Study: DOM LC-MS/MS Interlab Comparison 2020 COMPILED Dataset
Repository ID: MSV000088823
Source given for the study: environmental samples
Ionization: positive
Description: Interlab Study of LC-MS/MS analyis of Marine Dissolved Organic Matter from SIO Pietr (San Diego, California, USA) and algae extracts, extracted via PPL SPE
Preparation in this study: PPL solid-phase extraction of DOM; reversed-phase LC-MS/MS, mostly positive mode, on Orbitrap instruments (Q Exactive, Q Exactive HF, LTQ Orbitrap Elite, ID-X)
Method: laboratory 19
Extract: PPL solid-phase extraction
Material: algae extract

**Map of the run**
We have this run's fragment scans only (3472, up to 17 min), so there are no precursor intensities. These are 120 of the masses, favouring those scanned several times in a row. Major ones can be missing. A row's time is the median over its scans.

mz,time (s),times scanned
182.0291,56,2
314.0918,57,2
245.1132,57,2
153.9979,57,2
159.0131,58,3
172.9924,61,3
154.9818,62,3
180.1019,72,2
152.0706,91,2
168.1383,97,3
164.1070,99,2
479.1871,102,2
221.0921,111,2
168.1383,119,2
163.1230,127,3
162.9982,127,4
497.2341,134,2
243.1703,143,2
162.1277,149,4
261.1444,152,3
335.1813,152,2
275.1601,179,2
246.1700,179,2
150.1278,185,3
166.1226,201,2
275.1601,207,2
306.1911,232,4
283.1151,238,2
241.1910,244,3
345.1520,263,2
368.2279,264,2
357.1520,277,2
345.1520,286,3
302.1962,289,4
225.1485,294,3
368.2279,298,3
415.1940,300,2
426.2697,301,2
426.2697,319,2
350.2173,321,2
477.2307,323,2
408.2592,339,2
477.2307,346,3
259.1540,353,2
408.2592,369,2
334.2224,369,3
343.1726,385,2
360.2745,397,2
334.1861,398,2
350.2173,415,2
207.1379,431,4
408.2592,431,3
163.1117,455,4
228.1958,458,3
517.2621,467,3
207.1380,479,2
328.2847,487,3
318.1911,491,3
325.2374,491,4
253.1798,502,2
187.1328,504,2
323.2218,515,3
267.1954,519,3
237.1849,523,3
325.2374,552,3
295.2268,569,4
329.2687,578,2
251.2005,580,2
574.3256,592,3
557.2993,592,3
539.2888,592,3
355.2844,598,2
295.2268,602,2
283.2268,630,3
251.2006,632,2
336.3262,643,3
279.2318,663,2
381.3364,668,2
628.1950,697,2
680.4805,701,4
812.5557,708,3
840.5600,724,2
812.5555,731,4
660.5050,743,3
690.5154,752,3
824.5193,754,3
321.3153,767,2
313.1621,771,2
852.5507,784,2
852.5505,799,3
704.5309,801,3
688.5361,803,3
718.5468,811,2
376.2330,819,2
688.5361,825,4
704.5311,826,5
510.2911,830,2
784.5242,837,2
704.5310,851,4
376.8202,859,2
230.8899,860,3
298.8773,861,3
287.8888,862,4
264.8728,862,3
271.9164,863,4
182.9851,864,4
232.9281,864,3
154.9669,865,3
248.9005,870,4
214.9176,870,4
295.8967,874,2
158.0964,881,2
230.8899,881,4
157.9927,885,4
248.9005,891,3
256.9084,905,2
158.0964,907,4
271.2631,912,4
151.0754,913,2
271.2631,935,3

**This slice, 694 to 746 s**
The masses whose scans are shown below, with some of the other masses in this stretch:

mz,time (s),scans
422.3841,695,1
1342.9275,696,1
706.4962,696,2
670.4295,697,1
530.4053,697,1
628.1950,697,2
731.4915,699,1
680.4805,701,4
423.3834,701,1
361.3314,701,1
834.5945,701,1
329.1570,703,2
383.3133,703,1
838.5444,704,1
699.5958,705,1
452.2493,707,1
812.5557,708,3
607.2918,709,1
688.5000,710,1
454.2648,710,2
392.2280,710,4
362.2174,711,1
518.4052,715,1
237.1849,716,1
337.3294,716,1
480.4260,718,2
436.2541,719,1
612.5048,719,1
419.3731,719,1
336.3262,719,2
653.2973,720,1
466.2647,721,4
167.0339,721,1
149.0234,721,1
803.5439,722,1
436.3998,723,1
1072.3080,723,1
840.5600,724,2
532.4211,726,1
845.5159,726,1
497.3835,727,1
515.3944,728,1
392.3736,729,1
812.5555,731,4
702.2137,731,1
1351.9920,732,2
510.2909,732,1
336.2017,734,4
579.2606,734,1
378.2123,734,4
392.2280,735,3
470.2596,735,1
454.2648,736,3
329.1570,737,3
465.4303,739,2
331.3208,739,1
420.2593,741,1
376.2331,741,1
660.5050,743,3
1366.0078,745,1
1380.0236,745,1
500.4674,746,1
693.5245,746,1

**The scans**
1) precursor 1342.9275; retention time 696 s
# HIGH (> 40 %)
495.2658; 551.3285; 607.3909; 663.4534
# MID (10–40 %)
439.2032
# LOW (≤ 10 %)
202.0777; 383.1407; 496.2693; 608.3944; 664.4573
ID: Composition C84H130NO8P2+; not identified further. This ion alone may not settle the call. Much of the strong signal is not assigned to this ion.

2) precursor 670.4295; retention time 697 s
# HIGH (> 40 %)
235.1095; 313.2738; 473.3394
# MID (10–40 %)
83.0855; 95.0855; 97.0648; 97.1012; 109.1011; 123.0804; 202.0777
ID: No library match. Candidate ion formulas, none certain: C32H65NO11P+, score 0.80. Under C32H65NO11P+: fragments: 473.3394 C26H50O5P+, 313.2738 C19H37O3+, 235.1095 C10H20O4P+, 109.1011 C8H13+, 97.1012 C7H13+, 97.0648 C6H9O+, 95.0855 C7H11+, 83.0855 C6H11+.

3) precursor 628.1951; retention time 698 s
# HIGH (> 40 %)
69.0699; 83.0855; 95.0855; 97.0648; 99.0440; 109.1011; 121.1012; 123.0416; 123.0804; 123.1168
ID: Reads as siloxane background ion. A better scan would help confirm this.

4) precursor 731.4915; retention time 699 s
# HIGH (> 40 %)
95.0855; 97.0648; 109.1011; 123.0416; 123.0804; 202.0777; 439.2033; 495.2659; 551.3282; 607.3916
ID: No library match. No formula scored well. Fragments with one fitting formula: 109.1011 C8H13+, 97.0648 C6H9O+, 95.0855 C7H11+.

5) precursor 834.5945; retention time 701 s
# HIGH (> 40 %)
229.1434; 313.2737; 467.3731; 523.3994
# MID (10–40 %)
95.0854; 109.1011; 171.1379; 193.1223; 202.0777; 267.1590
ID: Ion C44H84NO13+, likely [M+NH4]+ of C44H80O13; structure open.
Peak formulas, by exact mass:
  523.3994 C31H55O6+
  467.3731 C28H51O5+
  313.2737 C19H37O3+
  267.1590 C15H23O4+
  229.1434 C12H21O4+
  193.1223 C12H17O2+
  171.1379 C10H19O2+
  109.1011 C8H13+
  95.0854 C7H11+

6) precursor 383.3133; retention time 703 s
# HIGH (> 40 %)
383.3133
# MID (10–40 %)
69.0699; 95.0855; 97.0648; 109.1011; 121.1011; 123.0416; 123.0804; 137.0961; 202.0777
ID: Ion C21H44NaO4+, likely [M+Na]+ of C21H44O4; structure open. This ion alone may not settle the call.
Peak formulas, by exact mass:
  383.3133 C21H44NaO4+ precursor
  109.1011 C8H13+
  97.0648 C6H9O+
  95.0855 C7H11+
  69.0699 C5H9+

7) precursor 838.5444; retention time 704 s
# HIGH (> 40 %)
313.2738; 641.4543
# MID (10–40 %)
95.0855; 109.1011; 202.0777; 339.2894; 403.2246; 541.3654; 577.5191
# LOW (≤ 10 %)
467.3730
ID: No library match. No formula scored well. Fragments with one fitting formula: 109.1011 C8H13+, 95.0855 C7H11+.

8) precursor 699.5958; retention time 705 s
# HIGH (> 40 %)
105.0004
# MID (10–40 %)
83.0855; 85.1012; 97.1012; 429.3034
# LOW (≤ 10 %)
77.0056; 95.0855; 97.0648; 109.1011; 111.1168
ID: Ion formula probably C42H83O5S+.
Ranked candidates for C42H82O5S [M+H]+:
  octadecyl 3-(3-octadecoxy-3-oxopropyl)sulfinylpropanoate, CCCCCCCCCCCCCCCCCCOC(=O)CCS(=O)CCC(=O)OCCCCCCCCCCCCCCCCCC (0.23)
  CC(C)CCCCCCCCCCCCCCCOC(=O)CC[S+]([O-])CCC(=O)OCCCCCCCCCCCCCCCC(C)C (in silico) (0.03)
  something else (0.74)
Peak formulas, by exact mass:
  429.3034 C24H45O4S+
  111.1168 C8H15+
  109.1011 C8H13+
  105.0004 C3H5O2S+
  97.1012 C7H13+
  97.0648 C6H9O+
  95.0855 C7H11+
  85.1012 C6H13+
  83.0855 C6H11+
  77.0056 C2H5OS+

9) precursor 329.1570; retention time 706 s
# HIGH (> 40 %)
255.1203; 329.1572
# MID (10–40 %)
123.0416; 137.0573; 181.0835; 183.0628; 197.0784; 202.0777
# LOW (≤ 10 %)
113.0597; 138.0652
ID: Ion C14H26NaO7+, likely [M+Na]+ of C14H26O7; structure open.
Peak formulas, by exact mass:
  329.1572 C14H26NaO7+ precursor
  255.1203 C11H20NaO5+
  197.0784 C8H14NaO4+
  183.0628 C7H12NaO4+
  181.0835 C8H14NaO3+
  137.0573 C6H10NaO2+
  123.0416 C5H8NaO2+
  113.0597 C6H9O2+

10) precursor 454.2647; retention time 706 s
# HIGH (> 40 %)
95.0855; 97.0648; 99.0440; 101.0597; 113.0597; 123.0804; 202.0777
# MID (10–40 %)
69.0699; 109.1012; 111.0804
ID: Ion C20H40NO10+, likely [M+NH4]+ of C20H36O10; structure open.
Peak formulas, by exact mass:
  113.0597 C6H9O2+
  111.0804 C7H11O+
  109.1012 C8H13+
  101.0597 C5H9O2+
  99.0440 C5H7O2+
  97.0648 C6H9O+
  95.0855 C7H11+
  69.0699 C5H9+

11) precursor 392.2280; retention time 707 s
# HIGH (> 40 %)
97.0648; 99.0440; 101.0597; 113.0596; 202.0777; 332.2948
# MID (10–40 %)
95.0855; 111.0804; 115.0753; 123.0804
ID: Ion formula probably C18H34NO8+.
Peak formulas, by exact mass:
  115.0753 C6H11O2+
  113.0596 C6H9O2+
  111.0804 C7H11O+
  101.0597 C5H9O2+
  99.0440 C5H7O2+
  97.0648 C6H9O+
  95.0855 C7H11+

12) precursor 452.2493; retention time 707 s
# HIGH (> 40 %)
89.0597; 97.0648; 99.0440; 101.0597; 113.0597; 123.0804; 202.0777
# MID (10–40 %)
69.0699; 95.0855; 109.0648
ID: Ion formula probably C20H38NO10+. This ion alone may not settle the call.
Peak formulas, by exact mass:
  113.0597 C6H9O2+
  109.0648 C7H9O+
  101.0597 C5H9O2+
  99.0440 C5H7O2+
  97.0648 C6H9O+
  95.0855 C7H11+
  89.0597 C4H9O2+
  69.0699 C5H9+

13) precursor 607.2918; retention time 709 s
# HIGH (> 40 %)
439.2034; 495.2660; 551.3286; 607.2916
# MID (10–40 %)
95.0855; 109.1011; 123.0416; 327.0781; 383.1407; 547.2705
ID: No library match. No formula scored well. Losses from the precursor: C2H4O2 to 547.2705. Fragments with one fitting formula: 109.1011 C8H13+, 95.0855 C7H11+.

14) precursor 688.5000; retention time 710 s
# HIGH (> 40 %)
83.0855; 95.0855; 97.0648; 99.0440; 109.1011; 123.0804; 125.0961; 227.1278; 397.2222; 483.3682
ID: Ion formula probably C37H70NO10+.
Peak formulas, by exact mass:
  483.3682 C28H51O6+
  227.1278 C12H19O4+
  109.1011 C8H13+
  99.0440 C5H7O2+
  97.0648 C6H9O+
  95.0855 C7H11+
  83.0855 C6H11+

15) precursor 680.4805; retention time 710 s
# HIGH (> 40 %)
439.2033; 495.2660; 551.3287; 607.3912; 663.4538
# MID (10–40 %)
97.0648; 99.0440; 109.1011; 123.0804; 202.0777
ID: Tentatively Tris(2,4-di-tert-butylphenyl)phosphate, CC(C)(C)c1ccc(OP(=O)(Oc2ccc(C(C)(C)C)cc2C(C)(C)C)Oc2ccc(C(C)(C)C)cc2C(C)(C)C)c(C(C)(C)C)c1 or a related isomer (C42H63O4P, [M+NH4]+). Class: Organic phosphoric acids and derivatives.
Ranked candidates for C42H63O4P [M+NH4]+:
  Tris(2,4-di-tert-butylphenyl)phosphate, CC(C)(C)c1ccc(OP(=O)(Oc2ccc(C(C)(C)C)cc2C(C)(C)C)Oc2ccc(C(C)(C)C)cc2C(C)(C)C)c(C(C)(C)C)c1 (0.42)
  something else (0.58)
Peak formulas, by exact mass:
  663.4538 C42H64O4P+
  607.3912 C38H56O4P+
  551.3287 C34H48O4P+
  495.2660 C30H40O4P+
  439.2033 C26H32O4P+
  109.1011 C8H13+
  97.0648 C6H9O+

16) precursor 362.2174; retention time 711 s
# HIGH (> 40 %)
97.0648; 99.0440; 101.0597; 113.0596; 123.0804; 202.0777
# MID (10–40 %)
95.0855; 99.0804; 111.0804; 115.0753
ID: Ion C17H32NO7+, likely [M+NH4]+ of C17H28O7; structure open.
Peak formulas, by exact mass:
  115.0753 C6H11O2+
  113.0596 C6H9O2+
  111.0804 C7H11O+
  101.0597 C5H9O2+
  99.0804 C6H11O+
  99.0440 C5H7O2+
  97.0648 C6H9O+
  95.0855 C7H11+

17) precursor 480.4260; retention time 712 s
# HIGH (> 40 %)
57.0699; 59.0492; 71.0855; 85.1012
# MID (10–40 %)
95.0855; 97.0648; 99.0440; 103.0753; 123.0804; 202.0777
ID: Ion formula probably C26H58NO6+.
Peak formulas, by exact mass:
  103.0753 C5H11O2+
  99.0440 C5H7O2+
  97.0648 C6H9O+
  95.0855 C7H11+
  85.1012 C6H13+
  71.0855 C5H11+
  59.0492 C3H7O+
  57.0699 C4H9+

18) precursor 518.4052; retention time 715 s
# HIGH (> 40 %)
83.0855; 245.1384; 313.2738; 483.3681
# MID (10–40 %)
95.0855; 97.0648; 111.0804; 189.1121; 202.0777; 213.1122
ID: Ion formula probably C28H56NO7+.
Peak formulas, by exact mass:
  483.3681 C28H51O6+
  313.2738 C19H37O3+
  245.1384 C12H21O5+
  213.1122 C11H17O4+
  189.1121 C9H17O4+
  111.0804 C7H11O+
  97.0648 C6H9O+
  95.0855 C7H11+
  83.0855 C6H11+

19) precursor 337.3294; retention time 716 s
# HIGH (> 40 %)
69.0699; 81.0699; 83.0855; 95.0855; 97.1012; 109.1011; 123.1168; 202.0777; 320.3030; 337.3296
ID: Ion formula probably C22H42NO+. The selected precursor is its M+1 isotope peak.

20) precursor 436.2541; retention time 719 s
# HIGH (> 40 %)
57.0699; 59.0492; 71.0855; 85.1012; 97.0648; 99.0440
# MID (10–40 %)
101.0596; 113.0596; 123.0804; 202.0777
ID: Ion C20H38NO9+, likely [M+NH4]+ of C20H34O9; structure open.
Peak formulas, by exact mass:
  113.0596 C6H9O2+
  101.0596 C5H9O2+
  99.0440 C5H7O2+
  97.0648 C6H9O+
  85.1012 C6H13+
  71.0855 C5H11+
  59.0492 C3H7O+
  57.0699 C4H9+

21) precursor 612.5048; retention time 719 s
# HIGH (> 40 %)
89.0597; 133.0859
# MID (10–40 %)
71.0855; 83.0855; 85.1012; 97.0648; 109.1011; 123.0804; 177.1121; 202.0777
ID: Ion C32H70NO9+, likely [M+NH4]+ of C32H66O9; structure open.
Ranked candidates for C32H66O9 [M+NH4]+:
  CCCCCCCCCCCCCCCCOCCOCCOCCOCCOCCOCCOCCOCCO (0.48)
  CCCCCCCCCCCCCCCCC(O)COCCOCCOCCOCCOCCOCCOCCO (0.04)
  something else (0.48)
Peak formulas, by exact mass:
  109.1011 C8H13+
  97.0648 C6H9O+
  85.1012 C6H13+
  83.0855 C6H11+
  71.0855 C5H11+

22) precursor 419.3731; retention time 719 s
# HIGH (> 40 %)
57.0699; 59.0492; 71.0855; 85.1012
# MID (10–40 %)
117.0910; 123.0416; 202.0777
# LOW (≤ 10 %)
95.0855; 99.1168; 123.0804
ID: Ion formula probably C24H51O5+.
Ranked candidates for C24H50O5 [M+H]+:
  CCCCCCCCCCCCOCC(C)OCC(C)OCC(C)OCC(C)O (0.21)
  2-[2-[2-(2-dodecoxypropoxy)propoxy]propoxy]propan-1-ol, CCCCCCCCCCCCOC(C)COC(C)COC(C)COC(C)CO (0.05)
  something else (0.74)
Peak formulas, by exact mass:
  117.0910 C6H13O2+
  99.1168 C7H15+
  95.0855 C7H11+
  85.1012 C6H13+
  71.0855 C5H11+
  59.0492 C3H7O+
  57.0699 C4H9+

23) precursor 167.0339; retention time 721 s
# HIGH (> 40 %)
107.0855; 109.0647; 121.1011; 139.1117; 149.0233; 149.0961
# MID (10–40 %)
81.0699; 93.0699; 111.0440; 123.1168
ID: Ion C8H7O4+, likely [M+H]+ of C8H6O4; structure open. Much of the strong signal is not assigned to this ion.

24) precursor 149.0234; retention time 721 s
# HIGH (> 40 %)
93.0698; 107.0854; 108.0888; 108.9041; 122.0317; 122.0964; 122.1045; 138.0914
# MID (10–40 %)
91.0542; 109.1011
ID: Appears at about the same time as scan 23, and the two masses fit one molecule, C8H6O4, as [M+H]+ there and [M+H-H2O]+ here. Going by this scan only: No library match. No formula scored well.

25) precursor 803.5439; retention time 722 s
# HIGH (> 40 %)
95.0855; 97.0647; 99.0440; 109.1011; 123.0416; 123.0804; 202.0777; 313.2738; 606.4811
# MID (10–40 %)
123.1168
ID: Ion formula probably C48H76NaO8+. This ion alone may not settle the call.
Peak formulas, by exact mass:
  313.2738 C19H37O3+
  123.0416 C5H8NaO2+
  109.1011 C8H13+
  99.0440 C5H7O2+
  97.0647 C6H9O+
  95.0855 C7H11+

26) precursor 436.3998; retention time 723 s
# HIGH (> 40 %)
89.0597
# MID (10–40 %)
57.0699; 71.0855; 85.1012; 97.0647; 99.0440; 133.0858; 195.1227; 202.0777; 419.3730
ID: Tentatively 2-[2-[2-(2-hexadecoxyethoxy)ethoxy]ethoxy]ethanol, CCCCCCCCCCCCCCCCOCCOCCOCCOCCO or a related isomer (C24H50O5, [M+NH4]+). Class: Organooxygen compounds.
Ranked candidates for C24H50O5 [M+NH4]+:
  2-[2-[2-(2-hexadecoxyethoxy)ethoxy]ethoxy]ethanol, CCCCCCCCCCCCCCCCOCCOCCOCCOCCO (0.43)
  something else (0.57)
Peak formulas, by exact mass:
  419.3730 C24H51O5+
  195.1227 C8H19O5+
  99.0440 C5H7O2+
  97.0647 C6H9O+
  85.1012 C6H13+
  71.0855 C5H11+
  57.0699 C4H9+

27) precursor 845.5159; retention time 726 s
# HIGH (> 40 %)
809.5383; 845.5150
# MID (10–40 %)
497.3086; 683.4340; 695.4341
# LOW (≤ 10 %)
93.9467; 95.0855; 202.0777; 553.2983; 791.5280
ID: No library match. No formula scored well. Losses from the precursor: HCl to 809.5383. Fragments with one fitting formula: 95.0855 C7H11+.

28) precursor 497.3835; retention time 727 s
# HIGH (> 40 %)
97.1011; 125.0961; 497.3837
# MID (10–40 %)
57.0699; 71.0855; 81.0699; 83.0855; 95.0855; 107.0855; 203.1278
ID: Ion formula probably C29H53O6+.
Peak formulas, by exact mass:
  497.3837 C29H53O6+ precursor
  203.1278 C10H19O4+
  107.0855 C8H11+
  97.1011 C7H13+
  95.0855 C7H11+
  83.0855 C6H11+
  81.0699 C6H9+
  71.0855 C5H11+
  57.0699 C4H9+

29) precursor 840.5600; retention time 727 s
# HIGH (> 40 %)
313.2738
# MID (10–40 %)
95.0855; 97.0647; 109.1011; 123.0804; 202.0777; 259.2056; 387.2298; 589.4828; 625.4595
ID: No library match. No formula scored well. Fragments with one fitting formula: 109.1011 C8H13+, 97.0647 C6H9O+, 95.0855 C7H11+.

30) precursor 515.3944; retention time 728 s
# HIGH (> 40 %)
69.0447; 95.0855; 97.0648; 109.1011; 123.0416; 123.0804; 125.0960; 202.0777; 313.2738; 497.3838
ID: Ion C29H55O7+, likely [M+H]+ of C29H54O7; structure open. Class: Glycerolipids. A better scan would help confirm this.
Peak formulas, by exact mass:
  497.3838 C29H53O6+
  313.2738 C19H37O3+
  109.1011 C8H13+
  97.0648 C6H9O+
  95.0855 C7H11+

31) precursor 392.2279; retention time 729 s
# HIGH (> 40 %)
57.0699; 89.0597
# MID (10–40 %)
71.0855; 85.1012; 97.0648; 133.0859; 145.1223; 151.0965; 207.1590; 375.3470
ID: Ion C18H34NO8+, likely [M+NH4]+ of C18H30O8; structure open.
Peak formulas, by exact mass:
  207.1590 C10H23O4+
  151.0965 C6H15O4+
  145.1223 C8H17O2+
  133.0859 C6H13O3+
  97.0648 C6H9O+
  89.0597 C4H9O2+
  85.1012 C6H13+
  71.0855 C5H11+
  57.0699 C4H9+

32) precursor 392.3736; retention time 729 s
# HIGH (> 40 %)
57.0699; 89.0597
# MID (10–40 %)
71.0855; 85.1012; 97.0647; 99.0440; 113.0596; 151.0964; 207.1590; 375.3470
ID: Tentatively 1-[2-[2-(2-butoxyethoxy)ethoxy]ethoxy]dodecane, CCCCCCCCCCCCOCCOCCOCCOCCCC or a related isomer (C22H46O4, [M+NH4]+). Class: Organooxygen compounds.
Peak formulas, by exact mass:
  375.3470 C22H47O4+
  207.1590 C10H23O4+
  151.0964 C6H15O4+
  113.0596 C6H9O2+
  99.0440 C5H7O2+
  97.0647 C6H9O+
  85.1012 C6H13+
  71.0855 C5H11+
  57.0699 C4H9+

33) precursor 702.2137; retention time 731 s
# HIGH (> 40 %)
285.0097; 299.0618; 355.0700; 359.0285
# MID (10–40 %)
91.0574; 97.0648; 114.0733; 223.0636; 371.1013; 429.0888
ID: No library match. No formula scored well. Fragments with one fitting formula: 97.0648 C6H9O+.

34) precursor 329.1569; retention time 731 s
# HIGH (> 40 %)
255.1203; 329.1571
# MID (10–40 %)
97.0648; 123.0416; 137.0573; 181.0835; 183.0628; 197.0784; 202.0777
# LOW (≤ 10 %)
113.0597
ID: Ion C14H26NaO7+, likely [M+Na]+ of C14H26O7; structure open.
Peak formulas, by exact mass:
  329.1571 C14H26NaO7+ precursor
  255.1203 C11H20NaO5+
  197.0784 C8H14NaO4+
  183.0628 C7H12NaO4+
  181.0835 C8H14NaO3+
  137.0573 C6H10NaO2+
  123.0416 C5H8NaO2+
  113.0597 C6H9O2+
  97.0648 C6H9O+

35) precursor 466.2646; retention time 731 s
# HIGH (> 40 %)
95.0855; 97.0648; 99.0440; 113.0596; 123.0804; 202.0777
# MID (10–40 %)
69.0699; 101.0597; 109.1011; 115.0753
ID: Ion C21H40NO10+, likely [M+NH4]+ of C21H36O10; structure open.
Peak formulas, by exact mass:
  115.0753 C6H11O2+
  113.0596 C6H9O2+
  109.1011 C8H13+
  101.0597 C5H9O2+
  99.0440 C5H7O2+
  97.0648 C6H9O+
  95.0855 C7H11+
  69.0699 C5H9+

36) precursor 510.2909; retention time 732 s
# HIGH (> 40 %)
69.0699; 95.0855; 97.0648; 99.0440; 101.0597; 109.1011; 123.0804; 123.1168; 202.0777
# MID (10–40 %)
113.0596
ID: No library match. Candidate ion formulas, none certain: C23H44NO11+, score 0.81. The first would be C23H40O11 as [M+NH4]+. Under C23H44NO11+: fragments: 113.0596 C6H9O2+, 109.1011 C8H13+, 101.0597 C5H9O2+, 99.0440 C5H7O2+, 97.0648 C6H9O+, 95.0855 C7H11+, 69.0699 C5H9+.

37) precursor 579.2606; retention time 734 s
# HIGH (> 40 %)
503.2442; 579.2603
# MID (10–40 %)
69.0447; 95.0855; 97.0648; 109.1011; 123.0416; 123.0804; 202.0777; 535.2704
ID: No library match. Candidate ion formulas, none certain: C21H43N2O16+, score 0.88; C34H35N4O5+, score 0.12. Under C21H43N2O16+: peaks explained: 535.2704 C20H43N2O14+, 503.2442 C19H39N2O13+, 109.1011 C8H13+, 97.0648 C6H9O+, 95.0855 C7H11+, 69.0447 C3H5N2+. Losses from the precursor: CO2 to 535.2704.

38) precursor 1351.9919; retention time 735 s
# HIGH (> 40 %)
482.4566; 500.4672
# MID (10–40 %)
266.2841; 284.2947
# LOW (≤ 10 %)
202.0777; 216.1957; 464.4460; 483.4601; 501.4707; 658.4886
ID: Ion C72H139N2O20+, likely [2M+H]+ of C36H69NO10; structure open. This ion alone may not settle the call.
Peak formulas, by exact mass:
  500.4672 C30H62NO4+
  482.4566 C30H60NO3+
  464.4460 C30H58NO2+
  284.2947 C18H38NO+
  266.2841 C18H36N+
  216.1957 C12H26NO2+

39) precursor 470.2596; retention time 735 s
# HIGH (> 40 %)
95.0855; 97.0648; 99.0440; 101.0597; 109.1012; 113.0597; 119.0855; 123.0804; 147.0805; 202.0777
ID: Ion C20H40NO11+, likely [M+NH4]+ of C20H36O11; structure open.
Peak formulas, by exact mass:
  147.0805 C10H11O+
  119.0855 C9H11+
  113.0597 C6H9O2+
  109.1012 C8H13+
  101.0597 C5H9O2+
  99.0440 C5H7O2+
  97.0648 C6H9O+
  95.0855 C7H11+

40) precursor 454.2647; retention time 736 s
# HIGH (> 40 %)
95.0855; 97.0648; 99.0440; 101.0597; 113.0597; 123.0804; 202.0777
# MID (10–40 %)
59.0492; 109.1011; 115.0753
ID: Ion C20H40NO10+, likely [M+NH4]+ of C20H36O10; structure open.
Peak formulas, by exact mass:
  115.0753 C6H11O2+
  113.0597 C6H9O2+
  109.1011 C8H13+
  101.0597 C5H9O2+
  99.0440 C5H7O2+
  97.0648 C6H9O+
  95.0855 C7H11+
  59.0492 C3H7O+

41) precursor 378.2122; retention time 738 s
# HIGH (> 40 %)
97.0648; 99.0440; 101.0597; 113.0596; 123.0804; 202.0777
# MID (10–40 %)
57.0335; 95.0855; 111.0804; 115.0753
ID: Ion C17H32NO8+, likely [M+NH4]+ of C17H28O8; structure open.
Ranked candidates for C17H28O8 [M+NH4]+:
  C(OCC(COCC1CO1)(COCC1CO1)COCC1CO1)C1CO1 (0.13)
  something else (0.87)
Peak formulas, by exact mass:
  115.0753 C6H11O2+
  113.0596 C6H9O2+
  111.0804 C7H11O+
  101.0597 C5H9O2+
  99.0440 C5H7O2+
  97.0648 C6H9O+
  95.0855 C7H11+
  57.0335 C3H5O+

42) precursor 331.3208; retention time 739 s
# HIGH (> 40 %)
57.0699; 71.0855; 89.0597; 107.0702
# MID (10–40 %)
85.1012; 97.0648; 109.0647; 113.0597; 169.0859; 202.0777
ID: Ion C20H43O3+, likely [M+H]+ of C20H42O3; structure open.
Ranked candidates for C20H42O3 [M+H]+:
  1-[2-(2-butoxyethoxy)ethoxy]dodecane, CCCCCCCCCCCCOCCOCCOCCCC (0.18)
  something else (0.82)
Peak formulas, by exact mass:
  107.0702 C4H11O3+
  97.0648 C6H9O+
  85.1012 C6H13+
  71.0855 C5H11+
  57.0699 C4H9+

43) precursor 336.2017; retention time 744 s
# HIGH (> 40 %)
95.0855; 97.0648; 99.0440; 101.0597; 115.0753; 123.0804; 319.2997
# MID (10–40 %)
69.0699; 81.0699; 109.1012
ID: Ion C15H30NO7+, likely [M+NH4]+ of C15H26O7; structure open.
Peak formulas, by exact mass:
  115.0753 C6H11O2+
  109.1012 C8H13+
  101.0597 C5H9O2+
  99.0440 C5H7O2+
  97.0648 C6H9O+
  95.0855 C7H11+
  81.0699 C6H9+
  69.0699 C5H9+

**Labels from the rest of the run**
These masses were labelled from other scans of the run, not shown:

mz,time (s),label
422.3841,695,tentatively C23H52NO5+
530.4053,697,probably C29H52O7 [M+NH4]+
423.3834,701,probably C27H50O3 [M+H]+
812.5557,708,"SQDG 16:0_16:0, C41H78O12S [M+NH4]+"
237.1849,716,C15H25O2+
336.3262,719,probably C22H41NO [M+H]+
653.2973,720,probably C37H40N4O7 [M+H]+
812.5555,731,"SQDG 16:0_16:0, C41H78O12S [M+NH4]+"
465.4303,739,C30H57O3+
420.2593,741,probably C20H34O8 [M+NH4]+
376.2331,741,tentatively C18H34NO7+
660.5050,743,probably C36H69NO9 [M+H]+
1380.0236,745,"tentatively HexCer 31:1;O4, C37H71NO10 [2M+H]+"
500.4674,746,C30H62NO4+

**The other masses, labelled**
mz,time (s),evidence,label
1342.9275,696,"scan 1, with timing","probably [2M+NH4]+ of the molecule that gives 680.4805 (tentatively Tris(2,4-di-tert-butylphenyl)phosphate or an isomer), usually a lab contaminant"
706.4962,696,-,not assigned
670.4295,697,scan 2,not assigned
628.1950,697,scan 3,probably a siloxane background ion
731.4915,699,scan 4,not assigned
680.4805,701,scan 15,"tentatively Tris(2,4-di-tert-butylphenyl)phosphate or an isomer, C42H63O4P [M+NH4]+, usually a lab contaminant"
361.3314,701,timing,probably [M+H]+ of the molecule that gives 383.3133 (C21H44O4)
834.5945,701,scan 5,probably C44H80O13 [M+NH4]+
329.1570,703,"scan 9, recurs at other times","probably C14H26O7 [M+Na]+ (perhaps background, or a peak's tail)"
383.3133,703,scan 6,probably C21H44O4 [M+Na]+
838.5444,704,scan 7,not assigned
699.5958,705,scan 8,tentatively C42H83O5S+
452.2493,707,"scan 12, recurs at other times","tentatively C20H38NO10+ (perhaps background, or a peak's tail)"
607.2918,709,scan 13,not assigned
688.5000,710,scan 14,tentatively C37H70NO10+
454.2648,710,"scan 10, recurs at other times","probably C20H36O10 [M+NH4]+ (perhaps background, or a peak's tail)"
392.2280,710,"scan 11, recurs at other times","tentatively C18H34NO8+ (perhaps background, or a peak's tail)"
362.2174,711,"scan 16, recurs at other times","probably C17H28O7 [M+NH4]+ (perhaps background, or a peak's tail)"
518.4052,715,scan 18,tentatively C28H56NO7+
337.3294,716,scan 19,perhaps an isotope peak of C22H42NO+
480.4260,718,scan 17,tentatively C26H58NO6+
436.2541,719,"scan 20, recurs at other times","probably C20H34O9 [M+NH4]+ (perhaps background, or a peak's tail)"
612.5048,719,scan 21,probably C32H66O9 [M+NH4]+
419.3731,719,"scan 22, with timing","probably [M+H]+ of the molecule that gives 436.3998 (C24H50O5), usually a lab contaminant"
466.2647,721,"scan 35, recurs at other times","probably C21H36O10 [M+NH4]+ (perhaps background, or a peak's tail)"
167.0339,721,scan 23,probably C8H6O4 [M+H]+ (the spectrum may be mixed)
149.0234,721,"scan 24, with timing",probably [M+H-H2O]+ of the molecule that gives 167.0339 (C8H6O4)
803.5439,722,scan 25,tentatively C48H76NaO8+
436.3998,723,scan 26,"tentatively 2-[2-[2-(2-hexadecoxyethoxy)ethoxy]ethoxy]ethanol or an isomer, C24H50O5 [M+NH4]+, usually a lab contaminant"
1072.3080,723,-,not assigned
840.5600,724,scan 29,not assigned
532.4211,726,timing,probably [M+NH4]+ of the molecule that gives 515.3944 (C29H54O7)
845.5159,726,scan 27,not assigned
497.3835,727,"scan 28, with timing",probably [M+H-H2O]+ of the molecule that gives 515.3944 (C29H54O7)
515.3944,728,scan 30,probably C29H54O7 [M+H]+
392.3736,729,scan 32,"tentatively 1-[2-[2-(2-butoxyethoxy)ethoxy]ethoxy]dodecane or an isomer, C22H46O4 [M+NH4]+, usually a lab contaminant"
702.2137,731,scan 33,not assigned
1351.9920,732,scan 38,probably C36H69NO10 [2M+H]+
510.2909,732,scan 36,not assigned
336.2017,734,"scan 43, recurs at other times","probably C15H26O7 [M+NH4]+ (perhaps background, or a peak's tail)"
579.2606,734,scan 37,not assigned
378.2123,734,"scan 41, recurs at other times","probably C17H28O8 [M+NH4]+ (perhaps background, or a peak's tail)"
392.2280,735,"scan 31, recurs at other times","probably C18H30O8 [M+NH4]+ (perhaps background, or a peak's tail)"
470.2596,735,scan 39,probably C20H36O11 [M+NH4]+
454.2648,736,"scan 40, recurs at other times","probably C20H36O10 [M+NH4]+ (perhaps background, or a peak's tail)"
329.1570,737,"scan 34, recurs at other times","probably C14H26O7 [M+Na]+ (perhaps background, or a peak's tail)"
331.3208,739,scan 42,probably C20H42O3 [M+H]+
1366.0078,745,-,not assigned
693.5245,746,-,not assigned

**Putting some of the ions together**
- At 701 s, 2 masses probably come from one molecule, tentatively Tris(2,4-di-tert-butylphenyl)phosphate or an isomer (C42H63O4P), usually a lab contaminant: 680.4805 [M+NH4]+ and 1342.9275 [2M+NH4]+.
- At 703 s, 2 masses probably come from one molecule, C21H44O4: 383.3133 [M+Na]+ and 361.3314 [M+H]+.
- At 721 s, 2 masses probably come from one molecule, C8H6O4: 167.0339 [M+H]+ and 149.0234 [M+H-H2O]+.
- At 723 s, 2 masses probably come from one molecule, tentatively 2-[2-[2-(2-hexadecoxyethoxy)ethoxy]ethoxy]ethanol or an isomer (C24H50O5), usually a lab contaminant: 436.3998 [M+NH4]+ and 419.3731 [M+H]+.
- At 728 s, 3 masses probably come from one molecule, C29H54O7: 515.3944 [M+H]+, 532.4211 [M+NH4]+ and 497.3835 [M+H-H2O]+.